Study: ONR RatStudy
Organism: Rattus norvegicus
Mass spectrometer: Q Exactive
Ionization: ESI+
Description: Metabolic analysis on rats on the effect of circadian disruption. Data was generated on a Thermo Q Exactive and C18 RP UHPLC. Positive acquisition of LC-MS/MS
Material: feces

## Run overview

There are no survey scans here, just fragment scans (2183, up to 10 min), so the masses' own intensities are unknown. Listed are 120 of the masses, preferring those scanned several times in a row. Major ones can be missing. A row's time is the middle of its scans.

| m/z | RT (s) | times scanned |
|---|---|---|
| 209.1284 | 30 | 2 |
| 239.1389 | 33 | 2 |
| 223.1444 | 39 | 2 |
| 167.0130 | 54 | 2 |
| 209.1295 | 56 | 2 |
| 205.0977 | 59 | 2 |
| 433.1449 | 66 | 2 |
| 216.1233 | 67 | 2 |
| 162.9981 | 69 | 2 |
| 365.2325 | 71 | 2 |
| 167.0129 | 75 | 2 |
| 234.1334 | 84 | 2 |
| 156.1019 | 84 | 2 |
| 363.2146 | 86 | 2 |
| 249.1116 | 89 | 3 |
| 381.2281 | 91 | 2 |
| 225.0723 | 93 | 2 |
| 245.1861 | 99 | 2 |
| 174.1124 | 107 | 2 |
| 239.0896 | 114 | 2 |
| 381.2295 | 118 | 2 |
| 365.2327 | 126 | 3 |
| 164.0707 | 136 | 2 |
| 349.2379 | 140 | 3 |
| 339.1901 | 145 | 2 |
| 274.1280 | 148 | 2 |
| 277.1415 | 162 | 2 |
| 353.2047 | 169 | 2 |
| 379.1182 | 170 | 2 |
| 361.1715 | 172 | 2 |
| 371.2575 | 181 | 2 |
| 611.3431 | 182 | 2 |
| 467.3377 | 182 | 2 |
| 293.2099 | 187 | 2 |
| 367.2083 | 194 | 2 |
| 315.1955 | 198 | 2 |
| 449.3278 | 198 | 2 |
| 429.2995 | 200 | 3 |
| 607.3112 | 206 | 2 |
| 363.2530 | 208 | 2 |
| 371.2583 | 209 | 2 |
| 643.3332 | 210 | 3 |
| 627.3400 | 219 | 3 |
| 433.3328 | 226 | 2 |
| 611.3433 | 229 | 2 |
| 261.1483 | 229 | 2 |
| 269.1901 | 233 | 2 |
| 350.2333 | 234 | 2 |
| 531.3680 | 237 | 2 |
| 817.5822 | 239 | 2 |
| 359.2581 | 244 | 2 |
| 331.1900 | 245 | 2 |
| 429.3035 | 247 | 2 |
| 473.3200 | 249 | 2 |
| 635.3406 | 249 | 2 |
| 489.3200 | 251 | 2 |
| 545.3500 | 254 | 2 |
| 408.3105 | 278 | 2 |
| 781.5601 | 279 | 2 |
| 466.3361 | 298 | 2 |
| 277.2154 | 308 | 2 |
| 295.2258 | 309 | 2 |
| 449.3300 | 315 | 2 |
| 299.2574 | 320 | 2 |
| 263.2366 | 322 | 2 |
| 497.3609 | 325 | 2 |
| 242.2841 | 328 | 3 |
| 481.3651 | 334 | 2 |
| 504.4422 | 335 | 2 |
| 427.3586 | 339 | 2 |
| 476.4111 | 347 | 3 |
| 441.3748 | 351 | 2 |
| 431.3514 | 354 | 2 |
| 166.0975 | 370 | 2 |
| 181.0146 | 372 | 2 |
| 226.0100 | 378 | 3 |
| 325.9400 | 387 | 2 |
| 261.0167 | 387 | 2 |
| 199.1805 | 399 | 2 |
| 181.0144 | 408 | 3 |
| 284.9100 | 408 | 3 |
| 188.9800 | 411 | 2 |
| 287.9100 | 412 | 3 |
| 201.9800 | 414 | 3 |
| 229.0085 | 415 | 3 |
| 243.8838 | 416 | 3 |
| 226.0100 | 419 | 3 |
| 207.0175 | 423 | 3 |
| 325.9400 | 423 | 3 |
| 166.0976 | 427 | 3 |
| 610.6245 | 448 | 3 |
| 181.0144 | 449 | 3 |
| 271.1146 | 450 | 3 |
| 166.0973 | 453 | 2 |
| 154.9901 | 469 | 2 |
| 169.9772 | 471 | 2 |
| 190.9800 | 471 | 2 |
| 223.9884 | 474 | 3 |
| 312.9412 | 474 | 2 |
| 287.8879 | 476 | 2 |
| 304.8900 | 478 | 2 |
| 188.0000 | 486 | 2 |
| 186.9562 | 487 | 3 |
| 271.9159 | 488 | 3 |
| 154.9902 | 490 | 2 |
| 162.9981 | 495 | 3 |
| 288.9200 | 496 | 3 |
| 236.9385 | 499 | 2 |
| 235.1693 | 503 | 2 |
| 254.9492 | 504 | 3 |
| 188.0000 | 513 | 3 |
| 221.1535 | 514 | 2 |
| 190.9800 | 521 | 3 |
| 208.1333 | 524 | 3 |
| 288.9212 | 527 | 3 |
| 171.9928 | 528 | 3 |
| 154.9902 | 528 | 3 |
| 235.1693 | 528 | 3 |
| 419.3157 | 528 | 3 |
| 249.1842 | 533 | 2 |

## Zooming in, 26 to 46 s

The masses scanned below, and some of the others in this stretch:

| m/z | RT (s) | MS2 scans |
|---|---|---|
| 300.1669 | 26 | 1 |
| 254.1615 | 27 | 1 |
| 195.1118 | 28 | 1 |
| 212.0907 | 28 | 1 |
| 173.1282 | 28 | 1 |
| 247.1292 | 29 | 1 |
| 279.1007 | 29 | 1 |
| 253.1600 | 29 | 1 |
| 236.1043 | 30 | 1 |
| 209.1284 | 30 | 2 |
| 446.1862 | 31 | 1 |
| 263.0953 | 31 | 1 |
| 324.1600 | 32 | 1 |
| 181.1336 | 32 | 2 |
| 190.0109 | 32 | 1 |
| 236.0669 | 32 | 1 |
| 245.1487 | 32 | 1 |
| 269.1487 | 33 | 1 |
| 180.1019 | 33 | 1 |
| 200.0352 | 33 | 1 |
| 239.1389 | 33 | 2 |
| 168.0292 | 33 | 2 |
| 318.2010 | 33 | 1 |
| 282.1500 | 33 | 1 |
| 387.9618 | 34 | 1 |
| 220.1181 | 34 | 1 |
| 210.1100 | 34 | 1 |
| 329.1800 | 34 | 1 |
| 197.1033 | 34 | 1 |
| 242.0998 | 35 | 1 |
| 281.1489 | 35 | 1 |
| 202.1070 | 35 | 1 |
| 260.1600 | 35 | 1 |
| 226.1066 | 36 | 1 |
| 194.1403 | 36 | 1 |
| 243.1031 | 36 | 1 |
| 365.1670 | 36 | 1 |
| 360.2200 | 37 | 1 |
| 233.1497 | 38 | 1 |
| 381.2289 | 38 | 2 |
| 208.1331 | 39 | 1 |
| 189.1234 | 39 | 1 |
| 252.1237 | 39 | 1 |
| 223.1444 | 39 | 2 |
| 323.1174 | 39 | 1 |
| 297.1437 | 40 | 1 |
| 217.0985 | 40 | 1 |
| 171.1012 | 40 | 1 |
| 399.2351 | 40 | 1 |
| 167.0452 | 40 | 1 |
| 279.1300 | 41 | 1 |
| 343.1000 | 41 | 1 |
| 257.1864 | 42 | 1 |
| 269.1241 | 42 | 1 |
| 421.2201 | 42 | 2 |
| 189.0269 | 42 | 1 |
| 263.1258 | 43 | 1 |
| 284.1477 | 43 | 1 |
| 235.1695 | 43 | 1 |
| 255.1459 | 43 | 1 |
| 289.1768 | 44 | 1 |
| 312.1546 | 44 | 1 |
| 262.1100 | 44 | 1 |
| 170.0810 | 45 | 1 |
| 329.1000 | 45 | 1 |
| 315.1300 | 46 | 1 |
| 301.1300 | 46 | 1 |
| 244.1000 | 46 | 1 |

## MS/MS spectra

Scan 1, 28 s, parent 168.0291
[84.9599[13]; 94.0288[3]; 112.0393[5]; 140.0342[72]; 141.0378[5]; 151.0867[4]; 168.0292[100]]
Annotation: Losses from the precursor: CO to 140.0342. [M+H]+ of C7H5NO4; best candidate, uncertain: 2,6-Pyridinedicarboxylic acid, O=C(O)c1cccc(C(=O)O)n1. Estimated probability 0.67. Class: Pyridines and derivatives. A better scan would help confirm this.
Possible structures for C7H5NO4 [M+H]+ (probability):
2,6-Pyridinedicarboxylic acid, O=C(O)c1cccc(C(=O)O)n1 (0.67)
none of these (0.33)

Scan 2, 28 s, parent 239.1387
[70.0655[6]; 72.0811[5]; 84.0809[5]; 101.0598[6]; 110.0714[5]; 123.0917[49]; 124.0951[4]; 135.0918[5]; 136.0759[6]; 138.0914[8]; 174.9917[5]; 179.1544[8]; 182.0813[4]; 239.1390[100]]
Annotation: Best ion formula, uncertain: C12H19N2O3+. Estimated probability 0.78.

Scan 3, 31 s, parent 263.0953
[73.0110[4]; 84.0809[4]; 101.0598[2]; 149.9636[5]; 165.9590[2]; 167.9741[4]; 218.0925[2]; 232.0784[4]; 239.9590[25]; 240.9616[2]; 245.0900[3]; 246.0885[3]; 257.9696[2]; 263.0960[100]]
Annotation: Best ion formula, uncertain: C12H15N4OS+. A better scan would help confirm this.

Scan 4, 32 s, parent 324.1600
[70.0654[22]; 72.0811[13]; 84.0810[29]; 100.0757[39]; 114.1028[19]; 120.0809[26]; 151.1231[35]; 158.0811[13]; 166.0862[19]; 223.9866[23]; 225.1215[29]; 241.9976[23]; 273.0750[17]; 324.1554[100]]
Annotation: Fragments with one fitting formula: 151.1231 C9H15N2+, 120.0809 C8H10N+, 84.0810 C5H10N+, 72.0811 C4H10N+, 70.0654 C4H8N+. Often a marker: 120.0809 (phenylalanine immonium), 84.0810 (lysine or pipecolate immonium), 70.0654 (proline immonium); isomers are possible. No formula scored well. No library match.

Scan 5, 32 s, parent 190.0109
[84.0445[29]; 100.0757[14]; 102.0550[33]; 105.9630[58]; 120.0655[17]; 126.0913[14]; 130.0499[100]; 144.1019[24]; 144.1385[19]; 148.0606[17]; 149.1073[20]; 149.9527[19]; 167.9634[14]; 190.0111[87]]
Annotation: Elutes with scan 1, and together they fit one molecule, C7H5NO4, as [M+H]+ there and [M+Na]+ here. That would make the ion C7H5NNaO4+.

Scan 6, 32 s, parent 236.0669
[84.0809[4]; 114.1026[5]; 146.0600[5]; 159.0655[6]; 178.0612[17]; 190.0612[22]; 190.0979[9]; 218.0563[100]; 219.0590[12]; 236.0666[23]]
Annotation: Ion C10H10N3O4+, likely [M+H]+ of C10H9N3O4; structure open. Estimated probability 0.92.

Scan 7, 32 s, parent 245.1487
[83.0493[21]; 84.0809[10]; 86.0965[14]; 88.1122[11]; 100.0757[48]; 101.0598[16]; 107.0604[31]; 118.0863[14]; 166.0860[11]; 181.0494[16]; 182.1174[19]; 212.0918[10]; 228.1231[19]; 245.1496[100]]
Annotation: Losses from the precursor: NH3 to 228.1231. Best ion formula, uncertain: C11H21N2O4+. Estimated probability 0.79.

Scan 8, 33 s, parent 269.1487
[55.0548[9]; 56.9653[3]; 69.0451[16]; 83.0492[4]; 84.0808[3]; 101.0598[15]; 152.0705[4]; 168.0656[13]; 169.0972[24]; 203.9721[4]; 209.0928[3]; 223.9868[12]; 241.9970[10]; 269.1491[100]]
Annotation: Best ion formula, uncertain: C13H21N2O4+. Estimated probability 0.54.

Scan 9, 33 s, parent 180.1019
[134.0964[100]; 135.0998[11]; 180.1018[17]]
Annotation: Losses from the precursor: CH2O2 to 134.0964. [M+H]+ of C10H13NO2; best candidate, uncertain: N-Methylphenylalanine, CNC(Cc1ccccc1)C(=O)O. Estimated probability 0.64. Class: Carboxylic acids and derivatives.
Possible structures for C10H13NO2 [M+H]+ (probability):
N-Methylphenylalanine, CNC(Cc1ccccc1)C(=O)O (0.64)
none of these (0.36)

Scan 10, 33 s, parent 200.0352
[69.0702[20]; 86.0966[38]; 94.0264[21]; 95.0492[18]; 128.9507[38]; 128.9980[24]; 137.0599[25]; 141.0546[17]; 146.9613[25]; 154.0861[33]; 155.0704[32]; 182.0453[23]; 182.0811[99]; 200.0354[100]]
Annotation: Probably not a sample metabolite as such: iron adduct ion, FeC5H12N4O+. A better scan would help confirm this. Estimated probability 0.94.

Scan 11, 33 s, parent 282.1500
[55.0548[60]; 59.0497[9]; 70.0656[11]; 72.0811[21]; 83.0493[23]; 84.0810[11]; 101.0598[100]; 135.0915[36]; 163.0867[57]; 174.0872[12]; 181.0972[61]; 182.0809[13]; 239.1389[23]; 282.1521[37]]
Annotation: Fragments with one fitting formula: 84.0810 C5H10N+, 72.0811 C4H10N+, 70.0656 C4H8N+, 59.0497 C3H7O+, 55.0548 C4H7+. No formula scored well. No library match.

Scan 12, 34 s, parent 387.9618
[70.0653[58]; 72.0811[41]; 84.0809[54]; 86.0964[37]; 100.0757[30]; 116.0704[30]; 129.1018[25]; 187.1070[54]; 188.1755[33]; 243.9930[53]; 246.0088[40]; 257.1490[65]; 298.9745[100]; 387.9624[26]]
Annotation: Fragments with one fitting formula: 116.0704 C5H10NO2+, 86.0964 C5H12N+, 84.0809 C5H10N+, 72.0811 C4H10N+, 70.0653 C4H8N+. Often a marker: 86.0964 (leucine or isoleucine immonium), 84.0809 (lysine or pipecolate immonium), 70.0653 (proline immonium); isomers are possible. No formula scored well. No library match.

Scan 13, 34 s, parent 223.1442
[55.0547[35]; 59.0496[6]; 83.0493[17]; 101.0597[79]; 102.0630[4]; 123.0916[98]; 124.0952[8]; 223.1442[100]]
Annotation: Best ion formula, uncertain: C12H19N2O2+. Estimated probability 0.84.

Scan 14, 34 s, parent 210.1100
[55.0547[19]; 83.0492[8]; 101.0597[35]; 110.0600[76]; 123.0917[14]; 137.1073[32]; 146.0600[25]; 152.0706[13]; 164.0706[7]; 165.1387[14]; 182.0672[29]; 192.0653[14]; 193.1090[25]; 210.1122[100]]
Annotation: Ion C11H16NO3+, likely [M+H]+ of C11H15NO3; structure open. Estimated probability 0.77.

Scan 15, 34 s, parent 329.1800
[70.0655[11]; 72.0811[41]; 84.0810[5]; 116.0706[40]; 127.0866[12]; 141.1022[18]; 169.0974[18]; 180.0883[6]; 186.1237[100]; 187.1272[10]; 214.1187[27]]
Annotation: [M+H]+ of C14H24N4O5; a weak lead is Asn-Val-Pro, CC(C)C(NC(=O)C(N)CC(N)=O)C(=O)N1CCCC1C(=O)O or something close to it. Estimated probability 0.61. Class: Carboxylic acids and derivatives.

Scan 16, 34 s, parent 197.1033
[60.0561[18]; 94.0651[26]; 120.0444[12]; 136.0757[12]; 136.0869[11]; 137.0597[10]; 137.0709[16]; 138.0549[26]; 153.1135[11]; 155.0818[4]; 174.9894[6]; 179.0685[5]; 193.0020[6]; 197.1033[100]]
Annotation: Losses from the precursor: CO2 to 153.1135. Best ion formula, uncertain: C8H13N4O2+. Estimated probability 0.75.

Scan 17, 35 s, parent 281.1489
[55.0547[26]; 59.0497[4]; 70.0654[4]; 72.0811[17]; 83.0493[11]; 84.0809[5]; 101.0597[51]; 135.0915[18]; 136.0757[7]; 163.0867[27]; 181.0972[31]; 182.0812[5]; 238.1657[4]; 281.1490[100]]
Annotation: Losses from the precursor: C6H10O4 to 135.0915. Ion C14H21N2O4+, likely [M+H]+ of C14H20N2O4; structure open. A better scan would help confirm this. Estimated probability 0.71.
Possible structures for C14H20N2O4 [M+H]+ (probability):
Val-Tyr, CC(C)C(N)C(=O)NC(Cc1ccc(O)cc1)C(=O)O (0.09)
CCCC(N)C(=O)NC(Cc1ccc(O)cc1)C(=O)O (0.04)
none of these (0.87)

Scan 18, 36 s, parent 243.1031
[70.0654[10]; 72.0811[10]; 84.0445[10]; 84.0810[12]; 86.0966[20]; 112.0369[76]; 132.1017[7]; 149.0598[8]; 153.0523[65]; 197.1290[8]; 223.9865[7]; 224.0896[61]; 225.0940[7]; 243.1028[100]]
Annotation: [M+Na]+ of C9H17NO5, probably pantothenic acid, CC(C)(CO)C(O)C(=O)NCCC(=O)O. The selected precursor is its M+1 isotope peak. Estimated probability 0.73.

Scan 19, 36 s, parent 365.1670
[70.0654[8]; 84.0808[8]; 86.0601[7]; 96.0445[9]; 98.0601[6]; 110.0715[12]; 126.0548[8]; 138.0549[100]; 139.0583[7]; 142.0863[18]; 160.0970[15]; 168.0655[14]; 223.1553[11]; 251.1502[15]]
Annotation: Fragments with one fitting formula: 86.0601 C4H8NO+, 84.0808 C5H10N+, 70.0654 C4H8N+. No formula scored well. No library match.

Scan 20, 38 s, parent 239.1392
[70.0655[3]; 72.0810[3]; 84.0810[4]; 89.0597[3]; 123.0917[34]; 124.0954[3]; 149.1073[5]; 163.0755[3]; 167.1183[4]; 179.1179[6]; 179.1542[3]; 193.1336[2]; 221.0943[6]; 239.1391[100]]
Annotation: Ion formula C12H19N2O3+; adduct and structure open. Estimated probability 0.97.

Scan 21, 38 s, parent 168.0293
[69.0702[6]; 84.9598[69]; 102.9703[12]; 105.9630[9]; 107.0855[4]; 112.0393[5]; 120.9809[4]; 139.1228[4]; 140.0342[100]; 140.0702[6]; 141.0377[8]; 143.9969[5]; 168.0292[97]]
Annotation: Losses from the precursor: CO to 140.0342. Ion C7H6NO4+, likely [M+H]+ of C7H5NO4; structure open. Estimated probability 0.76.
Possible structures for C7H5NO4 [M+H]+ (probability):
Lutidinic acid, O=C(O)c1ccnc(C(=O)O)c1 (0.08)
isocinchomeronic acid, O=C(O)c1ccc(C(=O)O)nc1 (0.07)
2,6-Pyridinedicarboxylic acid, O=C(O)c1cccc(C(=O)O)n1 (0.04)
6-formyl-4-oxo-1H-pyridine-2-carboxylic acid, O=Cc1cc(=O)cc(C(=O)O)[nH]1 (0.04)
none of these (0.77)

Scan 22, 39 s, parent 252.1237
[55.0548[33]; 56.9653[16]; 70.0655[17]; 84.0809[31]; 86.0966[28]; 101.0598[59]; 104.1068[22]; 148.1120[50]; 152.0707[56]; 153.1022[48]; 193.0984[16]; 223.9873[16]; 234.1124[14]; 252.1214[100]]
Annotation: Losses from the precursor: H2O to 234.1124. Best ion formula, uncertain: C13H18NO4+. Estimated probability 0.59.

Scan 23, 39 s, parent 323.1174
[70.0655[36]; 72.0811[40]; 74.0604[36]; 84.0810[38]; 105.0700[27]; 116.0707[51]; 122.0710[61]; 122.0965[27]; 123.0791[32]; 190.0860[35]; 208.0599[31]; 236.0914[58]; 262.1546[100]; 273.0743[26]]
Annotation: Fragments with one fitting formula: 122.0710 C6H8N3+, 116.0707 C5H10NO2+, 84.0810 C5H10N+, 74.0604 C3H8NO+, 72.0811 C4H10N+. Often a marker: 84.0810 (lysine or pipecolate immonium); isomers are possible. No formula scored well. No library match.

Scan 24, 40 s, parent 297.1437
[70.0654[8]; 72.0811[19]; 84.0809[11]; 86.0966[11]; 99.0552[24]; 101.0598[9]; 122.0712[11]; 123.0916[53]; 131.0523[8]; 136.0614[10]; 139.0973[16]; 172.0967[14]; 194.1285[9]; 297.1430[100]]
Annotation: Fragments with one fitting formula: 139.0973 C6H11N4+, 123.0916 C7H11N2+, 99.0552 C4H7N2O+, 86.0966 C5H12N+, 72.0811 C4H10N+. Often a marker: 86.0966 (leucine or isoleucine immonium); isomers are possible. No formula scored well. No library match.

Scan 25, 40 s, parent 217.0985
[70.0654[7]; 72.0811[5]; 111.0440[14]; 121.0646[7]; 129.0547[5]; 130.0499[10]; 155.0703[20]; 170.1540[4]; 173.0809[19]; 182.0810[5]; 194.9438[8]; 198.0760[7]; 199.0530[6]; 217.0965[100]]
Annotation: Fragments with one fitting formula: 70.0654 C4H8N+. Often a marker: 70.0654 (proline immonium); isomers are possible. No formula scored well. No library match.

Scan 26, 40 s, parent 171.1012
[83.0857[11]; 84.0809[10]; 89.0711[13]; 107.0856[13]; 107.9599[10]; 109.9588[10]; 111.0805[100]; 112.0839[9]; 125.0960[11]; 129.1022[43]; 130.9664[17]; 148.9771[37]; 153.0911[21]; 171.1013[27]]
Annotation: Losses from the precursor: H2O to 153.0911, CH2O2 to 125.0960, C2H4O2 to 111.0805, CH2O2 + H2O to 107.0856. Fragments with one fitting formula: 107.0856 C8H11+, 83.0857 C6H11+. No formula scored well. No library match.

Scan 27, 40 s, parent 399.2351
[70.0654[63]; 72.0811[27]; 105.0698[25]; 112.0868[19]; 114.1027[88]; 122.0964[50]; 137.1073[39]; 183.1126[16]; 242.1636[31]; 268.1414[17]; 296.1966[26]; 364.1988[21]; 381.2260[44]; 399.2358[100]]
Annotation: Losses from the precursor: H2O to 381.2260, H2O + NH3 to 364.1988. Fragments with one fitting formula: 137.1073 C8H13N2+, 122.0964 C8H12N+, 105.0698 C8H9+, 72.0811 C4H10N+, 70.0654 C4H8N+. Often a marker: 70.0654 (proline immonium); isomers are possible. Candidate ion formulas, none certain: C17H31N6O5+, score 0.37. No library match.

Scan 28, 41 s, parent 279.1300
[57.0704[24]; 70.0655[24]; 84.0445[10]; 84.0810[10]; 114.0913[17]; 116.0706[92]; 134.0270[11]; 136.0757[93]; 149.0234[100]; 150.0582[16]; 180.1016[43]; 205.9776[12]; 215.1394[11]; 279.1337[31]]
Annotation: Fragments with one fitting formula: 116.0706 C5H10NO2+, 84.0810 C5H10N+, 84.0445 C4H6NO+, 70.0655 C4H8N+, 57.0704 C4H9+. Often a marker: 70.0655 (proline immonium); isomers are possible. No formula scored well. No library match.

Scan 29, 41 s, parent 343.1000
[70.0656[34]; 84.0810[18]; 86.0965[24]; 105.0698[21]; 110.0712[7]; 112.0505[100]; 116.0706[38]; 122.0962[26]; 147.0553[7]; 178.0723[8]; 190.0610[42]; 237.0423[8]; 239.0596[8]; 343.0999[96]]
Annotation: Fragments with one fitting formula: 122.0962 C8H12N+, 116.0706 C5H10NO2+, 105.0698 C8H9+, 86.0965 C5H12N+, 70.0656 C4H8N+. Often a marker: 86.0965 (leucine or isoleucine immonium), 70.0656 (proline immonium); isomers are possible. No formula scored well. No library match.

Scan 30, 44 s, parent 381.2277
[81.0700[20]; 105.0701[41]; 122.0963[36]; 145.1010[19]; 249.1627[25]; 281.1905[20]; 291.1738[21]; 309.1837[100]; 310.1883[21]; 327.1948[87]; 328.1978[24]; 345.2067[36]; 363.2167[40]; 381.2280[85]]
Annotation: Losses from the precursor: H2O to 363.2167, 2 H2O to 345.2067, 3 H2O to 327.1948. Ion C21H33O6+, likely [M+H]+ of C21H32O6; structure open. Estimated probability 0.84.

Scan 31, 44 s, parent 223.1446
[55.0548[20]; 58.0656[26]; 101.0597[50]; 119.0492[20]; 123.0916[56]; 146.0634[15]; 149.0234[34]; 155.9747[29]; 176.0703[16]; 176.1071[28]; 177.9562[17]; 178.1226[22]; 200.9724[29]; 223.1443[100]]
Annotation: Losses from the precursor: CH3NO to 178.1226. Best ion formula, uncertain: C12H19N2O2+. Estimated probability 0.74.

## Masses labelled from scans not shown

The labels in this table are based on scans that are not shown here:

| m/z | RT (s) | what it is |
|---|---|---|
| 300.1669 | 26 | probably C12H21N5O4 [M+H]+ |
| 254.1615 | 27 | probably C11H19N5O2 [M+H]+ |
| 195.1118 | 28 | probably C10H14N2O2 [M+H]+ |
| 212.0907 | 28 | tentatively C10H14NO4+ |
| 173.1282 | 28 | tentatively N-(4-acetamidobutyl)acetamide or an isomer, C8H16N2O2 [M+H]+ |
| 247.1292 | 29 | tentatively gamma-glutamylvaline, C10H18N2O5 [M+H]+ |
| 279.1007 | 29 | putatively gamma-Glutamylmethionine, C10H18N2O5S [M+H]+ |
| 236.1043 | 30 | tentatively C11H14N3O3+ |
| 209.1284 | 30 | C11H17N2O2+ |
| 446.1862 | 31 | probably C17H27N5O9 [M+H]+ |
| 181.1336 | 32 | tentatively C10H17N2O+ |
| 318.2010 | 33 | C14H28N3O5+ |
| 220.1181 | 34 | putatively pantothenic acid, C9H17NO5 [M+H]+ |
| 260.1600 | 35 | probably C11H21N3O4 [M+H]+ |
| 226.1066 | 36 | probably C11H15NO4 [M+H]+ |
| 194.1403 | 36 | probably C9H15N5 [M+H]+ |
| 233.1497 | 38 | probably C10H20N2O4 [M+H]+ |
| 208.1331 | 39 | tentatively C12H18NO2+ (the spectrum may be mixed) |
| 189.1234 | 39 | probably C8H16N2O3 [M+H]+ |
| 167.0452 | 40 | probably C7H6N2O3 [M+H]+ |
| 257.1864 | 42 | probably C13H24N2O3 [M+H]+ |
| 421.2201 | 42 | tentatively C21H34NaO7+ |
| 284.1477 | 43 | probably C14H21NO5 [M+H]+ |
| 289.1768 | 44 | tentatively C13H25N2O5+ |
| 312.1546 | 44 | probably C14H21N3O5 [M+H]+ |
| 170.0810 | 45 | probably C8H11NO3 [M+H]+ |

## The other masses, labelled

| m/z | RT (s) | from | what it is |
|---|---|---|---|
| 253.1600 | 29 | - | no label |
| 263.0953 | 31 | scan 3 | tentatively C12H15N4OS+ |
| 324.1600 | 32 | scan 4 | no label |
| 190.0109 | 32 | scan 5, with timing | probably [M+Na]+ of the molecule that gives 168.0292 (tentatively 2,6-Pyridinedicarboxylic acid) |
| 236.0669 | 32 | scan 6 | probably C10H9N3O4 [M+H]+ |
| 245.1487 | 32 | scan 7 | tentatively C11H21N2O4+ |
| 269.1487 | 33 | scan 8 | tentatively C13H21N2O4+ |
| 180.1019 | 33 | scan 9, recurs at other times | tentatively N-Methylphenylalanine, C10H13NO2 [M+H]+ (perhaps background, or a peak's tail) |
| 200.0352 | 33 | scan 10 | probably an iron adduct ion |
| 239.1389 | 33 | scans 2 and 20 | tentatively C12H19N2O3+ |
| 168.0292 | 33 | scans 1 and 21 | tentatively 2,6-Pyridinedicarboxylic acid, C7H5NO4 [M+H]+ |
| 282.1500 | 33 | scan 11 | no label |
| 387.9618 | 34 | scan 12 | no label |
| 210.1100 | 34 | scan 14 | probably C11H15NO3 [M+H]+ |
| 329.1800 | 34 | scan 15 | tentatively Asn-Val-Pro or an isomer, C14H24N4O5 [M+H]+ |
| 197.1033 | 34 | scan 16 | tentatively C8H13N4O2+ |
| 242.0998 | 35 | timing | probably [M+Na]+ of the molecule that gives 220.1181 (putatively pantothenic acid) |
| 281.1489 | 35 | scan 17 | probably C14H20N2O4 [M+H]+ |
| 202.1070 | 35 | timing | probably [M+H-H2O]+ of the molecule that gives 220.1181 (putatively pantothenic acid) |
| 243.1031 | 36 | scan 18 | perhaps an isotope peak of C9H17NNaO5+ |
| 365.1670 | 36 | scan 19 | no label |
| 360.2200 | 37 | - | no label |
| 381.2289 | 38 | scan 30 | probably C21H32O6 [M+H]+ |
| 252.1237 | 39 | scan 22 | tentatively C13H18NO4+ |
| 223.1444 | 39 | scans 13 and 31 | tentatively C12H19N2O2+ |
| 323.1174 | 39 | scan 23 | no label |
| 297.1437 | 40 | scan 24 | no label |
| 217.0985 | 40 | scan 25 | no label |
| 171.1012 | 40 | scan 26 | no label |
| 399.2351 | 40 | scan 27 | no label |
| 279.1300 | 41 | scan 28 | no label |
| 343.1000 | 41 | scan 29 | no label |
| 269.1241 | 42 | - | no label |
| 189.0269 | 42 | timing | probably [M+Na]+ of the molecule that gives 167.0452 (C7H6N2O3) |
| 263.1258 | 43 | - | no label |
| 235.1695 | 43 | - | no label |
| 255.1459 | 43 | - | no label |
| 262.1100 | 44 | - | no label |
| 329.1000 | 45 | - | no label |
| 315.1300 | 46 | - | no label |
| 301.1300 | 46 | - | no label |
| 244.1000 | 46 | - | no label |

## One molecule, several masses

- At 33 s, 2 masses probably come from one molecule, tentatively 2,6-Pyridinedicarboxylic acid (C7H5NO4): 168.0292 [M+H]+ and 190.0109 [M+Na]+.
- At 34 s, 3 masses probably come from one molecule, putatively pantothenic acid (C9H17NO5): 220.1181 [M+H]+, 242.0998 [M+Na]+ and 202.1070 [M+H-H2O]+.
- At 40 s, 2 masses probably come from one molecule, C7H6N2O3: 167.0452 [M+H]+ and 189.0269 [M+Na]+.